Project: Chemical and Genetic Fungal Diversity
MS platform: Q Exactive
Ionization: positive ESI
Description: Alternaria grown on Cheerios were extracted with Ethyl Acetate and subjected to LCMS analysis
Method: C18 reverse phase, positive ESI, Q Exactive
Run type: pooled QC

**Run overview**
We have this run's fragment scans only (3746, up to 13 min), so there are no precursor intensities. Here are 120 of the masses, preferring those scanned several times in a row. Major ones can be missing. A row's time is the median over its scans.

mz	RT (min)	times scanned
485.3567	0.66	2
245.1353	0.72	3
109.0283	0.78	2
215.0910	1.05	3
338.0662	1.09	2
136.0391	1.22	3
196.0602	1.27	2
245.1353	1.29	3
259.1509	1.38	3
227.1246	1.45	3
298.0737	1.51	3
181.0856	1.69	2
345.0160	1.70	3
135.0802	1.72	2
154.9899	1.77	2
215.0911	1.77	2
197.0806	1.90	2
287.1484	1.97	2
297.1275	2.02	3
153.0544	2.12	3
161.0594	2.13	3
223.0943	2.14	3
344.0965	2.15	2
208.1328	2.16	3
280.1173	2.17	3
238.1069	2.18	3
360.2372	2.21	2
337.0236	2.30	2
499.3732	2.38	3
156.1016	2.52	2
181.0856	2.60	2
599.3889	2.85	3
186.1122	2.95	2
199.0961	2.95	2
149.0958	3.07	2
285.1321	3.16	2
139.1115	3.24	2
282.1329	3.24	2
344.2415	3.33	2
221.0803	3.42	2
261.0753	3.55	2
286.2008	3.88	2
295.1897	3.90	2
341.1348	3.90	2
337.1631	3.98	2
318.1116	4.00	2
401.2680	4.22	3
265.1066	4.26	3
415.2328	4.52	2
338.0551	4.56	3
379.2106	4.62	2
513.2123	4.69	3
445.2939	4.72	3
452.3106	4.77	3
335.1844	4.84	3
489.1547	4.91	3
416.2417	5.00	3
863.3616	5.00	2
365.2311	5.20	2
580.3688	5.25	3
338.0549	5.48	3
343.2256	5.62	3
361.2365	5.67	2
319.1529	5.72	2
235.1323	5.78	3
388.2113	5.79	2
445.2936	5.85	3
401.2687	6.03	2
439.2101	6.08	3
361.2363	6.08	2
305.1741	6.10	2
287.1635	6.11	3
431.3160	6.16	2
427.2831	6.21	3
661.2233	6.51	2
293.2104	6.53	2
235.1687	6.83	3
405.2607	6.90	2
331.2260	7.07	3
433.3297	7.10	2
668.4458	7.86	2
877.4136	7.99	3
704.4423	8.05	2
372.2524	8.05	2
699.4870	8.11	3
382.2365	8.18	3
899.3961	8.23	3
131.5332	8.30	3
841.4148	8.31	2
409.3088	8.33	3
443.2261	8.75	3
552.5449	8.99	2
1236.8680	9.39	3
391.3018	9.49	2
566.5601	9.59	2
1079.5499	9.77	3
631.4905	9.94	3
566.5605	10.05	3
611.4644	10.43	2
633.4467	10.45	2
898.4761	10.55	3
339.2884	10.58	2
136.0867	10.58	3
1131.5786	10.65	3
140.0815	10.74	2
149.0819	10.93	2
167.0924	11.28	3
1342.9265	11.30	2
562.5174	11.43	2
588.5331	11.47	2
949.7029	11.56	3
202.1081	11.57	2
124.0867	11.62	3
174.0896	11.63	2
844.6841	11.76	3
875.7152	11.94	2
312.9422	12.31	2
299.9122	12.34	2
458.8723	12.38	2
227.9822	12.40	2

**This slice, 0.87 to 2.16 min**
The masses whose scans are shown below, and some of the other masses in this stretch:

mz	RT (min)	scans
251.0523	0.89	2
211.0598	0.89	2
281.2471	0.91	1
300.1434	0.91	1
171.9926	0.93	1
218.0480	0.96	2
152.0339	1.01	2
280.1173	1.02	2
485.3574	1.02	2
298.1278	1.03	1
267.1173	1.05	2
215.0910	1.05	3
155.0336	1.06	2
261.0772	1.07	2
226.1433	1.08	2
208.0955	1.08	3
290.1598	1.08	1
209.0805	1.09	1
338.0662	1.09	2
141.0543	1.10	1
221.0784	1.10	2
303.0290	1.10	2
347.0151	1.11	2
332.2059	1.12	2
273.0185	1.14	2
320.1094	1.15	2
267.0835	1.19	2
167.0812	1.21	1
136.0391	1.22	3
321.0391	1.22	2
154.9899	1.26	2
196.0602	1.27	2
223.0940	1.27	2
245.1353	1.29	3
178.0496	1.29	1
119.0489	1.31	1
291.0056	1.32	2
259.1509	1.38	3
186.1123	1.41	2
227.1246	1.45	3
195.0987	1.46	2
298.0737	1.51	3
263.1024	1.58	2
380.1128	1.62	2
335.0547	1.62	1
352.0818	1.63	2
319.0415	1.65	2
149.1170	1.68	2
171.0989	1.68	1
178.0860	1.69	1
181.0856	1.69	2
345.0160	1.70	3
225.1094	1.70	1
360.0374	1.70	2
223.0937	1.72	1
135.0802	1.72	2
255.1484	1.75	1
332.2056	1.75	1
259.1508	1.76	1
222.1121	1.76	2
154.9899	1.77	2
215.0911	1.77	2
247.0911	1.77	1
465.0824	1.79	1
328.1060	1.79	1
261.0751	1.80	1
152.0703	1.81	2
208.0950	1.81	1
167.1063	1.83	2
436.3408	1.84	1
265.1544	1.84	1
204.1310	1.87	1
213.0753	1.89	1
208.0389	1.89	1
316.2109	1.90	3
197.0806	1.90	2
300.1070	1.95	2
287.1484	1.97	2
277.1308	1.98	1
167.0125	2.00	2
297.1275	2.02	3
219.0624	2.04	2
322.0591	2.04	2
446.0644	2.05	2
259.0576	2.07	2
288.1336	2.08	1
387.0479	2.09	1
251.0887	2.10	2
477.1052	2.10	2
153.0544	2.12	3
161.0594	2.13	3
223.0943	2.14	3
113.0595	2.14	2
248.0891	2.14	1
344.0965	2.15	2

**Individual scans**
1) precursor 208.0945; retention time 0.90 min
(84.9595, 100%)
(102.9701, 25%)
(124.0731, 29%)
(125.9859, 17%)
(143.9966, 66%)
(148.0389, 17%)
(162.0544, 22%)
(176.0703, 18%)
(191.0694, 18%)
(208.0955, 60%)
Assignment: No formula scored well. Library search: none.

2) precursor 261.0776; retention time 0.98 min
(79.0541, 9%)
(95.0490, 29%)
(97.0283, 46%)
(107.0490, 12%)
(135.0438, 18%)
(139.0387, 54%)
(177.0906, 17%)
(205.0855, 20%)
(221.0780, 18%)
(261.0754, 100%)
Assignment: Ranked ion formulas (unconfirmed): C11H17O5S+, score 0.58. Top candidate: [M+H]+ of C11H16O5S. Assuming C11H17O5S+: peaks explained: 177.0906 C11H13O2+, 139.0387 C7H7O3+, 135.0438 C8H7O2+, 107.0490 C7H7O+, 97.0283 C5H5O2+, 95.0490 C6H7O+, 79.0541 C6H7+. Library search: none.

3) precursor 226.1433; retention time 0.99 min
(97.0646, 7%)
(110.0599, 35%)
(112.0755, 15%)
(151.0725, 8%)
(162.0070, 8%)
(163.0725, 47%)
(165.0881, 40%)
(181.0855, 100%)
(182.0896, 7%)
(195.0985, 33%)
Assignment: C12H20NO3+; most likely C12H19NO3 as [M+H]+. No structure assigned.
Peak formulas, by exact mass:
  181.0855 = C10H13O3+ loss of C2H7N
  112.0755 = C6H10NO+ loss of C6H10O2
  110.0599 = C6H8NO+ loss of C6H12O2
  97.0646 = C6H9O+ loss of C6H11NO2

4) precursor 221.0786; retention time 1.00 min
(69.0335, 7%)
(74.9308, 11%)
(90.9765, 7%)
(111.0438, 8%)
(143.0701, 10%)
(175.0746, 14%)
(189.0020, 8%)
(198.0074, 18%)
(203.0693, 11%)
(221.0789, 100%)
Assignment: Best ion formula, uncertain: C10H14NaO4+. Another ion of the same compound would help confirm this.

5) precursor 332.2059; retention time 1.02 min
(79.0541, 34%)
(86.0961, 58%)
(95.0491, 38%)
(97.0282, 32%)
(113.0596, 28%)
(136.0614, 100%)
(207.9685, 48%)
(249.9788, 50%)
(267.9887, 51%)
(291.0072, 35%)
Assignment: Best ion formula, uncertain: C16H30NO6+. A better scan would help confirm this.

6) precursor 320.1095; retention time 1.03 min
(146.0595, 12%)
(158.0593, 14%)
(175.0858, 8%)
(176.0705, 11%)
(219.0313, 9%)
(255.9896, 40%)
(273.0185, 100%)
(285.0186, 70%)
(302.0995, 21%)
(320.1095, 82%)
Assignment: Best ion formula, uncertain: C14H19NNaO6+. A better scan would help confirm this. Some main peaks are unassigned, so the spectrum may be mixed.

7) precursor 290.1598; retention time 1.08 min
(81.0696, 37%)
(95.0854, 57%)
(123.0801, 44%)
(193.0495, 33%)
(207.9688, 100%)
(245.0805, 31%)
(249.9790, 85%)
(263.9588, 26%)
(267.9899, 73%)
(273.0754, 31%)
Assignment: Best ion formula, uncertain: C13H24NO6+. A better scan would help confirm this. Some main peaks are unassigned, so the spectrum may be mixed.

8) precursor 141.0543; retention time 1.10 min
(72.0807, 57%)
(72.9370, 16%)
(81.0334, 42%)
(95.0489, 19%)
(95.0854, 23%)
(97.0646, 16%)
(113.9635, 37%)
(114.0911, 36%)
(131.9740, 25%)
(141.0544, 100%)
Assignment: C7H9O3+; most likely C7H8O3 as [M+H]+. No structure assigned.

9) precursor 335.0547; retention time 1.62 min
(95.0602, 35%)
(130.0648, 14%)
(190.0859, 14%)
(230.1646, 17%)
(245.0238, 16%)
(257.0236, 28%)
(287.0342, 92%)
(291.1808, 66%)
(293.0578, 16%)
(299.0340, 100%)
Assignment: Tentatively CC(=O)Nc1ccc(C(O)C(CO)NC(=O)C(Cl)Cl)cc1 or a related isomer (C13H16Cl2N2O4, [M+H]+).
Chance of each structure for C13H16Cl2N2O4 [M+H]+:
  CC(=O)Nc1ccc(C(O)C(CO)NC(=O)C(Cl)Cl)cc1: 0.34
  none of these: 0.66
Peak formulas, by exact mass:
  299.0340 = C13H13Cl2N2O2+ loss of 2 H2O
  293.0578 = C12H17Cl2NO3+•
  287.0342 = C12H13Cl2N2O2+ loss of CH4O2
  257.0236 = C11H11Cl2N2O+ loss of C2H6O3
  245.0238 = C10H11Cl2N2O+ loss of C3H6O3
  190.0859 = C11H12NO2+ loss of C2H5Cl2NO2
  130.0648 = C9H8N+
  95.0602 = C5H7N2+

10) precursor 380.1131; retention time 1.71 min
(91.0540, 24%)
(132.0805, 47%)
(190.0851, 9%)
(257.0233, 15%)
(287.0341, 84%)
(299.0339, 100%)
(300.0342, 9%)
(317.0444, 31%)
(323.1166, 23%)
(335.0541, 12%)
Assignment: Small ions: 132.0805 C9H10N+, 91.0540 C7H7+. Ranked ion formulas (unconfirmed): C16H23NNaO6S+, score 0.10. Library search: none.

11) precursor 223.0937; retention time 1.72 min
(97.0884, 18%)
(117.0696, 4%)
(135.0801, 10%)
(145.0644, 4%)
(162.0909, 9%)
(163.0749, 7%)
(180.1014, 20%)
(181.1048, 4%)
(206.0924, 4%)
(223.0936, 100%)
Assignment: No formula scored well. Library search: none.

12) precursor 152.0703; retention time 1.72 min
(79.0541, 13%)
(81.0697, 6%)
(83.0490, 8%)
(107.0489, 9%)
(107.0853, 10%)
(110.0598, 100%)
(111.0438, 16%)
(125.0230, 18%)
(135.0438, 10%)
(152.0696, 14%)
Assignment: [M+H]+ of C8H9NO2; best candidate, uncertain: Acetaminophen, CC(=O)Nc1ccc(O)cc1.
Chance of each structure for C8H9NO2 [M+H]+:
  Acetaminophen, CC(=O)Nc1ccc(O)cc1: 0.50
  3-Acetamidophenol, CC(=O)Nc1cccc(O)c1: 0.13
  N-(6-oxocyclohexa-1,4-dien-1-yl)acetamide, CC(=O)NC1=CCC=CC1=O: 0.03
  none of these: 0.34
Peak formulas, by exact mass:
  152.0696 = C8H10NO2+ (precursor)
  135.0438 = C8H7O2+ loss of NH3
  111.0438 = C6H7O2+ loss of C2H3N
  110.0598 = C6H8NO+ loss of C2H2O
  107.0489 = C7H7O+ loss of CH3NO
  83.0490 = C5H7O+ loss of C3H3NO
  81.0697 = C6H9+ loss of C2HNO2
  79.0541 = C6H7+ loss of C2H3NO2

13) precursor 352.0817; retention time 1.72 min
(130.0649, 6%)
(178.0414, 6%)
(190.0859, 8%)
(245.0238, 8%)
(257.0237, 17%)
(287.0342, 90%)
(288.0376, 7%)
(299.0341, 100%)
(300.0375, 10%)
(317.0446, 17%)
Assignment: Elutes with scan 9, and together they fit one molecule, C13H16Cl2N2O4, as [M+H]+ there and [M+NH4]+ here. [M+NH4]+ of C13H16Cl2N2O4; best candidate, uncertain: CC(=O)Nc1ccc(C(O)C(CO)NC(=O)C(Cl)Cl)cc1.
Chance of each structure for C13H16Cl2N2O4 [M+NH4]+:
  CC(=O)Nc1ccc(C(O)C(CO)NC(=O)C(Cl)Cl)cc1: 0.67
  CC(=O)Nc1cccc(C(O)C(CO)NC(=O)C(Cl)Cl)c1 (in silico): 0.03
  none of these: 0.30
Peak formulas, by exact mass:
  317.0446 = C13H15Cl2N2O3+ loss of H2O + NH3
  299.0341 = C13H13Cl2N2O2+ loss of 2 H2O + NH3
  287.0342 = C12H13Cl2N2O2+
  257.0237 = C11H11Cl2N2O+
  245.0238 = C10H11Cl2N2O+ loss of C3H9NO3
  190.0859 = C11H12NO2+
  178.0414 = C10H9ClN+
  130.0649 = C9H8N+

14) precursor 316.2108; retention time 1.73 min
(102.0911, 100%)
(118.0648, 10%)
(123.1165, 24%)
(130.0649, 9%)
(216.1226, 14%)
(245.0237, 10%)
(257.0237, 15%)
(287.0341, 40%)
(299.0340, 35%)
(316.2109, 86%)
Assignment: Tentatively COC(=O)CCC(=O)OCCN1C(C)(C)CC(O)CC1(C)C or a related isomer (C16H29NO5, [M+H]+).
Chance of each structure for C16H29NO5 [M+H]+:
  COC(=O)CCC(=O)OCCN1C(C)(C)CC(O)CC1(C)C: 0.12
  C=C(CC(=O)OC)OOCCN1C(C)(C)CC(O)CC1(C)C: 0.03
  none of these: 0.85
Peak formulas, by exact mass:
  316.2109 = C16H30NO5+ (precursor)
  216.1226 = C10H18NO4+ loss of C6H12O
  130.0649 = C9H8N+
  123.1165 = C9H15+ loss of C7H15NO5
  118.0648 = C8H8N+
  102.0911 = C5H12NO+

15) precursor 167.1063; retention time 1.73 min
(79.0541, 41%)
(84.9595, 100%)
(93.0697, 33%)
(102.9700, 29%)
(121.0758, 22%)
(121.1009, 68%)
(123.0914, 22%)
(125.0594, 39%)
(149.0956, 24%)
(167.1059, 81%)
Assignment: C10H15O2+; most likely C10H14O2 as [M+H]+. No structure assigned.
Chance of each structure for C10H14O2 [M+H]+:
  Perillic acid, C=C(C)C1CC=C(C(=O)O)CC1: 0.10
  myrtenic acid, CC1(C)C2CC=C(C(=O)O)C1C2: 0.06
  none of these: 0.84
Peak formulas, by exact mass:
  167.1059 = C10H15O2+ (precursor)
  149.0956 = C10H13O+ loss of H2O
  125.0594 = C7H9O2+ loss of C3H6
  121.1009 = C9H13+ loss of CH2O2
  93.0697 = C7H9+ loss of C3H6O2
  79.0541 = C6H7+ loss of C4H8O2

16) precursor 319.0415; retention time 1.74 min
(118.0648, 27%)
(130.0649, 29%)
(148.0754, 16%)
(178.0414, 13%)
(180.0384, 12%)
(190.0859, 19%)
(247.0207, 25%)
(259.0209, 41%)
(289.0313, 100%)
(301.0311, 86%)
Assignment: Likely metal adduct ion.

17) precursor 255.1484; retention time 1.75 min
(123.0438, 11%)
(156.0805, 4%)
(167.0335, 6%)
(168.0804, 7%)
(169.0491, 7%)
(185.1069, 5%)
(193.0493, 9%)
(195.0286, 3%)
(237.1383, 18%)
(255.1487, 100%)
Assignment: C16H19N2O+; most likely C16H18N2O as [M+H]+. No structure assigned.
Peak formulas, by exact mass:
  255.1487 = C16H19N2O+ (precursor)
  237.1383 = C16H17N2+ loss of H2O
  185.1069 = C12H13N2+ loss of C4H6O
  168.0804 = C12H10N+ loss of C4H9NO
  156.0805 = C11H10N+ loss of C5H9NO

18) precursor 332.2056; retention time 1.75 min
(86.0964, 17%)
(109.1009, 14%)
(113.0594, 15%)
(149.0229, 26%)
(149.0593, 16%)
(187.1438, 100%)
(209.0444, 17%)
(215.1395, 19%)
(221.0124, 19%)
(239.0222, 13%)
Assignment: Best ion formula, uncertain: C16H30NO6+. A better scan would help confirm this. Some main peaks are unassigned, so the spectrum may be mixed.

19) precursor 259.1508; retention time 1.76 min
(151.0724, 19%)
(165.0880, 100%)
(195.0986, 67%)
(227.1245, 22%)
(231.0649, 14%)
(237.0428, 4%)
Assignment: C9H19N6O3+; most likely C9H18N6O3 as [M+H]+. No structure assigned. A better scan would help confirm this.
Chance of each structure for C9H18N6O3 [M+H]+:
  COCNc1nc(NCOC)nc(NCOC)n1: 0.27
  COCNc1nc(N)nc(N(COC)COC)n1: 0.07
  4-N,5-N,6-N-tris(methoxymethyl)triazine-4,5,6-triamine, COCNc1nnnc(NCOC)c1NCOC: 0.05
  none of these: 0.61
Peak formulas, by exact mass:
  227.1245 = C8H15N6O2+ loss of CH4O
  195.0986 = C7H11N6O+
  165.0880 = C6H9N6+

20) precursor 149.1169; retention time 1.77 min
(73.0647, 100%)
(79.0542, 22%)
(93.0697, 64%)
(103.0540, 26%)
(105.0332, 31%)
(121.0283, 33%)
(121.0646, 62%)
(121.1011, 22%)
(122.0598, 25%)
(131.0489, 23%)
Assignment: C7H17O3+; most likely C7H16O3 as [M+H]+. No structure assigned.

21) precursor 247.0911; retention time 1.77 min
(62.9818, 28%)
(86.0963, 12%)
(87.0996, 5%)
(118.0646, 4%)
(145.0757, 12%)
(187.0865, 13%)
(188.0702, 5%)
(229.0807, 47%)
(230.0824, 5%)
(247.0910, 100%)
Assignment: Mass differences fit H2O to 229.0807. Small ions: 145.0757 C9H9N2+, 118.0646 C8H8N+, 86.0963 C5H12N+. No formula scored well. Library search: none.

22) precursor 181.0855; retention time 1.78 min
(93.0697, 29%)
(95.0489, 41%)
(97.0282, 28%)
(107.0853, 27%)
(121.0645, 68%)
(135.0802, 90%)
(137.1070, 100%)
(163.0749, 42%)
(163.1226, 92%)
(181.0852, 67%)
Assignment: The ion is C10H13O3+.
Peak formulas, by exact mass:
  181.0852 = C10H13O3+ (precursor)
  163.0749 = C10H11O2+ loss of H2O
  135.0802 = C9H11O+ loss of CH2O2
  121.0645 = C8H9O+ loss of C2H4O2
  107.0853 = C8H11+ loss of C2H2O3
  97.0282 = C5H5O2+ loss of C5H8O
  95.0489 = C6H7O+ loss of C4H6O2
  93.0697 = C7H9+ loss of C3H4O3

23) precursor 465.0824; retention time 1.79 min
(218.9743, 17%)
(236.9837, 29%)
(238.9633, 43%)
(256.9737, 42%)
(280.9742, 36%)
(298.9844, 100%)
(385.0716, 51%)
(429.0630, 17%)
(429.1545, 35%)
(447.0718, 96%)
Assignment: Mass differences fit H2O to 447.0718. Ranked ion formulas (unconfirmed): C21H21O10S+, score 0.43; C15H22N4O9PS+, score 0.12. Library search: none.

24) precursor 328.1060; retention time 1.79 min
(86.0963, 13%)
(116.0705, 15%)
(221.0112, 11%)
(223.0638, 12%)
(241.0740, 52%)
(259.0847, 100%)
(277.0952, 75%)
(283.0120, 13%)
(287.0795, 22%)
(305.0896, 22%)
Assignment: Small ions: 116.0705 C5H10NO2+, 86.0963 C5H12N+. No formula scored well. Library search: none.

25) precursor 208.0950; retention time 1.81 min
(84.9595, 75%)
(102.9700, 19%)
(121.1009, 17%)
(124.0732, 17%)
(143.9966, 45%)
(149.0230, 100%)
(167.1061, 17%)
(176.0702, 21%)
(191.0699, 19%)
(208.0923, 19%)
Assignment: Small ions: 121.1009 C9H13+. No formula scored well. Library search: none.

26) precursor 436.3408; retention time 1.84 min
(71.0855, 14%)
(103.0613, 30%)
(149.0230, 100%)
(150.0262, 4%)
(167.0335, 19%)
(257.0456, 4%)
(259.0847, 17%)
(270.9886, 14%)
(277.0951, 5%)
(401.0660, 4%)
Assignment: C26H46NO4+; most likely C26H42O4 as [M+NH4]+. No structure assigned. A better scan would help confirm this.
Peak formulas, by exact mass:
  167.0335 = C8H7O4+
  149.0230 = C8H5O3+
  71.0855 = C5H11+

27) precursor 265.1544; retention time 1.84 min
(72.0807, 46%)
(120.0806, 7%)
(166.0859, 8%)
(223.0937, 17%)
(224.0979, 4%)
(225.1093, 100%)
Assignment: Best ion formula, uncertain: C14H21N2O3+. Some main peaks are unassigned, so the spectrum may be mixed.

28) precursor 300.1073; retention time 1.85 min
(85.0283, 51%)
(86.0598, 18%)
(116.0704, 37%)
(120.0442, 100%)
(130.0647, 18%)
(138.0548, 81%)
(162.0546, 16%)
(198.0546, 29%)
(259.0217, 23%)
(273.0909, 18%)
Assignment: Tentatively O=C(O)c1ccccc1NC1OC(CO)C(O)C(O)C1O or a related isomer (C13H17NO7, [M+H]+).
Chance of each structure for C13H17NO7 [M+H]+:
  O=C(O)c1ccccc1NC1OC(CO)C(O)C(O)C1O: 0.35
  anthraniloyl-O-glucose, Nc1ccccc1C(=O)OC1OC(CO)C(O)C(O)C1O: 0.06
  2-[(3,4,5,6-tetrahydroxy-2-oxohexyl)amino]benzoic acid, O=C(O)c1ccccc1NCC(=O)C(O)C(O)C(O)CO: 0.04
  none of these: 0.55
Peak formulas, by exact mass:
  198.0546 = C12H8NO2+
  162.0546 = C9H8NO2+ loss of C4H10O5
  138.0548 = C7H8NO2+ loss of C6H10O5
  130.0647 = C9H8N+ loss of C4H10O7
  120.0442 = C7H6NO+ loss of C6H12O6
  116.0704 = C5H10NO2+ loss of C8H8O5
  86.0598 = C4H8NO+
  85.0283 = C4H5O2+

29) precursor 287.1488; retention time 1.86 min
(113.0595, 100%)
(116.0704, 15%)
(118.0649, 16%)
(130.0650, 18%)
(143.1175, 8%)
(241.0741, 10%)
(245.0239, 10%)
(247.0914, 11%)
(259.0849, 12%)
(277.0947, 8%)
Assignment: [M+H]+ of C14H22O6; best candidate, uncertain: C=C(C)C(=O)OCCOCCOCCOC(=O)C(=C)C.
Chance of each structure for C14H22O6 [M+H]+:
  C=C(C)C(=O)OCCOCCOCCOC(=O)C(=C)C: 0.59
  none of these: 0.41
Peak formulas, by exact mass:
  113.0595 = C6H9O2+ loss of C8H14O4

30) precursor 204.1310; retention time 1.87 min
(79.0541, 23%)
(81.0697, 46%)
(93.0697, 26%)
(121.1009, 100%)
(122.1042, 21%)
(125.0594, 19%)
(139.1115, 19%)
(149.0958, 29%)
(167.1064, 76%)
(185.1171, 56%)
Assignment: C10H19O4+; most likely C10H18O4 as [M+H]+. No structure assigned. The selected precursor is its M+1 isotope peak.

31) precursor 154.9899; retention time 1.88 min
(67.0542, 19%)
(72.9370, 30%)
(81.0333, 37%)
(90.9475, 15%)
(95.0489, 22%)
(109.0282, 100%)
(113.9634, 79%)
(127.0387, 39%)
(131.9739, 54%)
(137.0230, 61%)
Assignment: Probably not a sample metabolite as such: iron adduct ion, FeC4H7N2O+.

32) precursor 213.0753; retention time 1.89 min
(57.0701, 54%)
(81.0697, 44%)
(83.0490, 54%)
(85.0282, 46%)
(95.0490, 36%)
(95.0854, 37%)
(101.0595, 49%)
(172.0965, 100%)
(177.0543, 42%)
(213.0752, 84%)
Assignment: Mass differences fit 2 H2O to 177.0543. Small ions: 101.0595 C5H9O2+, 95.0854 C7H11+, 95.0490 C6H7O+, 85.0282 C4H5O2+, 83.0490 C5H7O+, 81.0697 C6H9+, 57.0701 C4H9+. No formula scored well. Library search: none.

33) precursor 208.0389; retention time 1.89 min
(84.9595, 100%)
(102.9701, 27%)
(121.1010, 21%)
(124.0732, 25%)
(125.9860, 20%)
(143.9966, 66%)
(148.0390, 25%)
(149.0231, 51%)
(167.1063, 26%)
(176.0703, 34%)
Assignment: No formula scored well. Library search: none.

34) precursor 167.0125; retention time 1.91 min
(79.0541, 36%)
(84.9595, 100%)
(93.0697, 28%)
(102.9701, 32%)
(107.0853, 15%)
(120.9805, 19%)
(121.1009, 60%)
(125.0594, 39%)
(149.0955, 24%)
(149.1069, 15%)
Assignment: Probably not a sample metabolite as such: calcium adduct ion, CaC5H7N2O2+. A better scan would help confirm this.

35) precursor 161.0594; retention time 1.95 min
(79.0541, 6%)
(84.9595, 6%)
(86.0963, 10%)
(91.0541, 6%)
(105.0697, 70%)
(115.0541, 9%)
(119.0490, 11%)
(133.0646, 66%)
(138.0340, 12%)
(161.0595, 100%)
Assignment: Mass differences fit CO to 133.0646, C2H2O to 119.0490, CH2O2 to 115.0541. Small ions: 115.0541 C9H7+, 105.0697 C8H9+, 91.0541 C7H7+, 86.0963 C5H12N+, 79.0541 C6H7+. No formula scored well. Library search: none.

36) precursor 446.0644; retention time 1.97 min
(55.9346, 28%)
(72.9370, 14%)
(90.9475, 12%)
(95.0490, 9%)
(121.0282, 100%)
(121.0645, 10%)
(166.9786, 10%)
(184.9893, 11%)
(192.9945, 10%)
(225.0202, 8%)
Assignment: Ranked ion formulas (unconfirmed): C19H16N3O8S+, score 0.59. Assuming C19H16N3O8S+: fragment formulas: 192.9945 C9H5O3S+, 184.9893 C7H5O4S+, 121.0645 C8H9O+, 121.0282 C7H5O2+, 95.0490 C6H7O+. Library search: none.

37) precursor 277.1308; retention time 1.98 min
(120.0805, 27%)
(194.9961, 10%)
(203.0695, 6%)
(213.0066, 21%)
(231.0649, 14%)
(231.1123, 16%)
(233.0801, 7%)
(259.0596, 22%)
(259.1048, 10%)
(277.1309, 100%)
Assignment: The ion is C16H18N2NaO+. Another ion of the same compound would help confirm this.

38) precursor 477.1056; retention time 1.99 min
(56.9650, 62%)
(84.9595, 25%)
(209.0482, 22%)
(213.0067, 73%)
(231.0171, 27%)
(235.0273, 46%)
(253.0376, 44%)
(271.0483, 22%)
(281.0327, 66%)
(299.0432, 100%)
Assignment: Likely metal adduct ion.

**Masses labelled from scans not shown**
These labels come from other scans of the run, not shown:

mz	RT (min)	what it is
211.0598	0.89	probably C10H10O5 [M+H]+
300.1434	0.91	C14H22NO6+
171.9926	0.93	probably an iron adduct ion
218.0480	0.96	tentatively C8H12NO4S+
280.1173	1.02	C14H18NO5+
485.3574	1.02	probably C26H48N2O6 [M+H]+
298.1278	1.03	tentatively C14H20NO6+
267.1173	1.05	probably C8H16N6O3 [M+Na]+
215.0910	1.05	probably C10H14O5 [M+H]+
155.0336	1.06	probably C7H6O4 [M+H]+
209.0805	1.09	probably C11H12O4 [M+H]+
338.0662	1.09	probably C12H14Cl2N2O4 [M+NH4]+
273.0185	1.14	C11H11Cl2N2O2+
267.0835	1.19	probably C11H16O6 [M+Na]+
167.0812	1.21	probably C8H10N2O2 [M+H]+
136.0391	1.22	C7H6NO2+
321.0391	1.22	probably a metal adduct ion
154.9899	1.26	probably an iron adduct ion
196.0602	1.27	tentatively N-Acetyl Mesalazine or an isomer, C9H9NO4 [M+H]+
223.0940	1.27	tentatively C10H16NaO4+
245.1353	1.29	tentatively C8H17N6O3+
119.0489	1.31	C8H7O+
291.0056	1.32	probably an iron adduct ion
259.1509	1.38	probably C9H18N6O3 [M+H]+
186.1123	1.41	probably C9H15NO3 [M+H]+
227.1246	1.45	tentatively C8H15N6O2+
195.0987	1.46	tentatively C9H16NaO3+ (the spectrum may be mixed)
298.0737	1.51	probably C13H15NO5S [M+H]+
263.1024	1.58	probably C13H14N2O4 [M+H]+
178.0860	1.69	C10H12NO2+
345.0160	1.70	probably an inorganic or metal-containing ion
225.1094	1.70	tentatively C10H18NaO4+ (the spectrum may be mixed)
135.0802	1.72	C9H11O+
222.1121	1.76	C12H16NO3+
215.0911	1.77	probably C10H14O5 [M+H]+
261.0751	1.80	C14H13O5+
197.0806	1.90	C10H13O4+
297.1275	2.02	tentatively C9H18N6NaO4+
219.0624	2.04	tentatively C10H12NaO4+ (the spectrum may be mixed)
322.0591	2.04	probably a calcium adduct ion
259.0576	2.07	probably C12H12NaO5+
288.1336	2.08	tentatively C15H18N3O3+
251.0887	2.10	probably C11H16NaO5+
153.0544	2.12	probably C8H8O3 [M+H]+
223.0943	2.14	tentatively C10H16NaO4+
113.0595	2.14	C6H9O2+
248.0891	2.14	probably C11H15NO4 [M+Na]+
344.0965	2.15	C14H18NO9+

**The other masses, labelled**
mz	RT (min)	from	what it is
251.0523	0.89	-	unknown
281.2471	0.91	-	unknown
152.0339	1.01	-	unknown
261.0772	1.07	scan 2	unknown
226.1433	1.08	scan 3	probably C12H19NO3 [M+H]+
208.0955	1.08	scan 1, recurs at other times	unknown (perhaps background, or a peak's tail)
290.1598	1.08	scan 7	tentatively C13H24NO6+ (the spectrum may be mixed)
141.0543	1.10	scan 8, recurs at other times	probably C7H8O3 [M+H]+ (perhaps background, or a peak's tail)
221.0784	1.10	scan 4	tentatively C10H14NaO4+
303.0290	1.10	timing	probably [M+H-H2O]+ of the molecule that gives 338.0662 (C12H14Cl2N2O4)
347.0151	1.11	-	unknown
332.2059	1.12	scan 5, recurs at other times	tentatively C16H30NO6+ (perhaps background, or a peak's tail)
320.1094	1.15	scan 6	tentatively C14H19NNaO6+ (the spectrum may be mixed)
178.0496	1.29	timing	probably [M+H-H2O]+ of the molecule that gives 196.0602 (tentatively N-Acetyl Mesalazine or an isomer)
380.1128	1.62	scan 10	unknown
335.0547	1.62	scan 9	tentatively CC(=O)Nc1ccc(C(O)C(CO)NC(=O)C(Cl)Cl)cc1 or an isomer, C13H16Cl2N2O4 [M+H]+
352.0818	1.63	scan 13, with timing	probably [M+NH4]+ of the molecule that gives 335.0547 (tentatively CC(=O)Nc1ccc(C(O)C(CO)NC(=O)C(Cl)Cl)cc1 or an isomer)
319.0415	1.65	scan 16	probably a metal adduct ion
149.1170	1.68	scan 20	probably C7H16O3 [M+H]+
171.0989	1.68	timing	probably [M+Na]+ of the molecule that gives 149.1170 (C7H16O3)
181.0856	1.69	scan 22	C10H13O3+
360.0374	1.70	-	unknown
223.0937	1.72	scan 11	unknown
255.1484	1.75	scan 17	probably C16H18N2O [M+H]+
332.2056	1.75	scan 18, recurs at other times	tentatively C16H30NO6+ (the spectrum may be mixed) (perhaps background, or a peak's tail)
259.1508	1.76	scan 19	probably C9H18N6O3 [M+H]+
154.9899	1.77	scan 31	probably an iron adduct ion
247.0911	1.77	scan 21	unknown
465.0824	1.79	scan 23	unknown
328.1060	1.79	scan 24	unknown
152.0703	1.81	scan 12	tentatively Acetaminophen, C8H9NO2 [M+H]+
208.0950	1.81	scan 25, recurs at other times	unknown (perhaps background, or a peak's tail)
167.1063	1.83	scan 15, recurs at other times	probably C10H14O2 [M+H]+ (perhaps background, or a peak's tail)
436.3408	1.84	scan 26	probably C26H42O4 [M+NH4]+
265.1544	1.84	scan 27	tentatively C14H21N2O3+ (the spectrum may be mixed)
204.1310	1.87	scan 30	perhaps an isotope peak of C10H19O4+
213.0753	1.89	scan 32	unknown
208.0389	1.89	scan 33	unknown
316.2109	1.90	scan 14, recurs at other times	tentatively COC(=O)CCC(=O)OCCN1C(C)(C)CC(O)CC1(C)C or an isomer, C16H29NO5 [M+H]+, usually a lab contaminant (perhaps background, or a peak's tail)
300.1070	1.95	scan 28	tentatively O=C(O)c1ccccc1NC1OC(CO)C(O)C(O)C1O or an isomer, C13H17NO7 [M+H]+
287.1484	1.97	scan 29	tentatively C=C(C)C(=O)OCCOCCOCCOC(=O)C(=C)C, C14H22O6 [M+H]+, usually a lab contaminant
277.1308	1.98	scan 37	probably C16H18N2NaO+
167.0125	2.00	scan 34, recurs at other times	probably a calcium adduct ion (perhaps background, or a peak's tail)
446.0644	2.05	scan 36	unknown
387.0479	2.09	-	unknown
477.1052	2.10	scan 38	probably a metal adduct ion
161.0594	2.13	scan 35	unknown

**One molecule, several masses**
- At 1.09 min, 2 masses probably come from one molecule, C12H14Cl2N2O4: 338.0662 [M+NH4]+ and 303.0290 [M+H-H2O]+.
- At 1.27 min, 2 masses probably come from one molecule, tentatively N-Acetyl Mesalazine or an isomer (C9H9NO4): 196.0602 [M+H]+ and 178.0496 [M+H-H2O]+.
- At 1.62 min, 2 masses probably come from one molecule, tentatively CC(=O)Nc1ccc(C(O)C(CO)NC(=O)C(Cl)Cl)cc1 or an isomer (C13H16Cl2N2O4): 335.0547 [M+H]+ and 352.0818 [M+NH4]+.
- At 1.68 min, 2 masses probably come from one molecule, C7H16O3: 149.1170 [M+H]+ and 171.0989 [M+Na]+.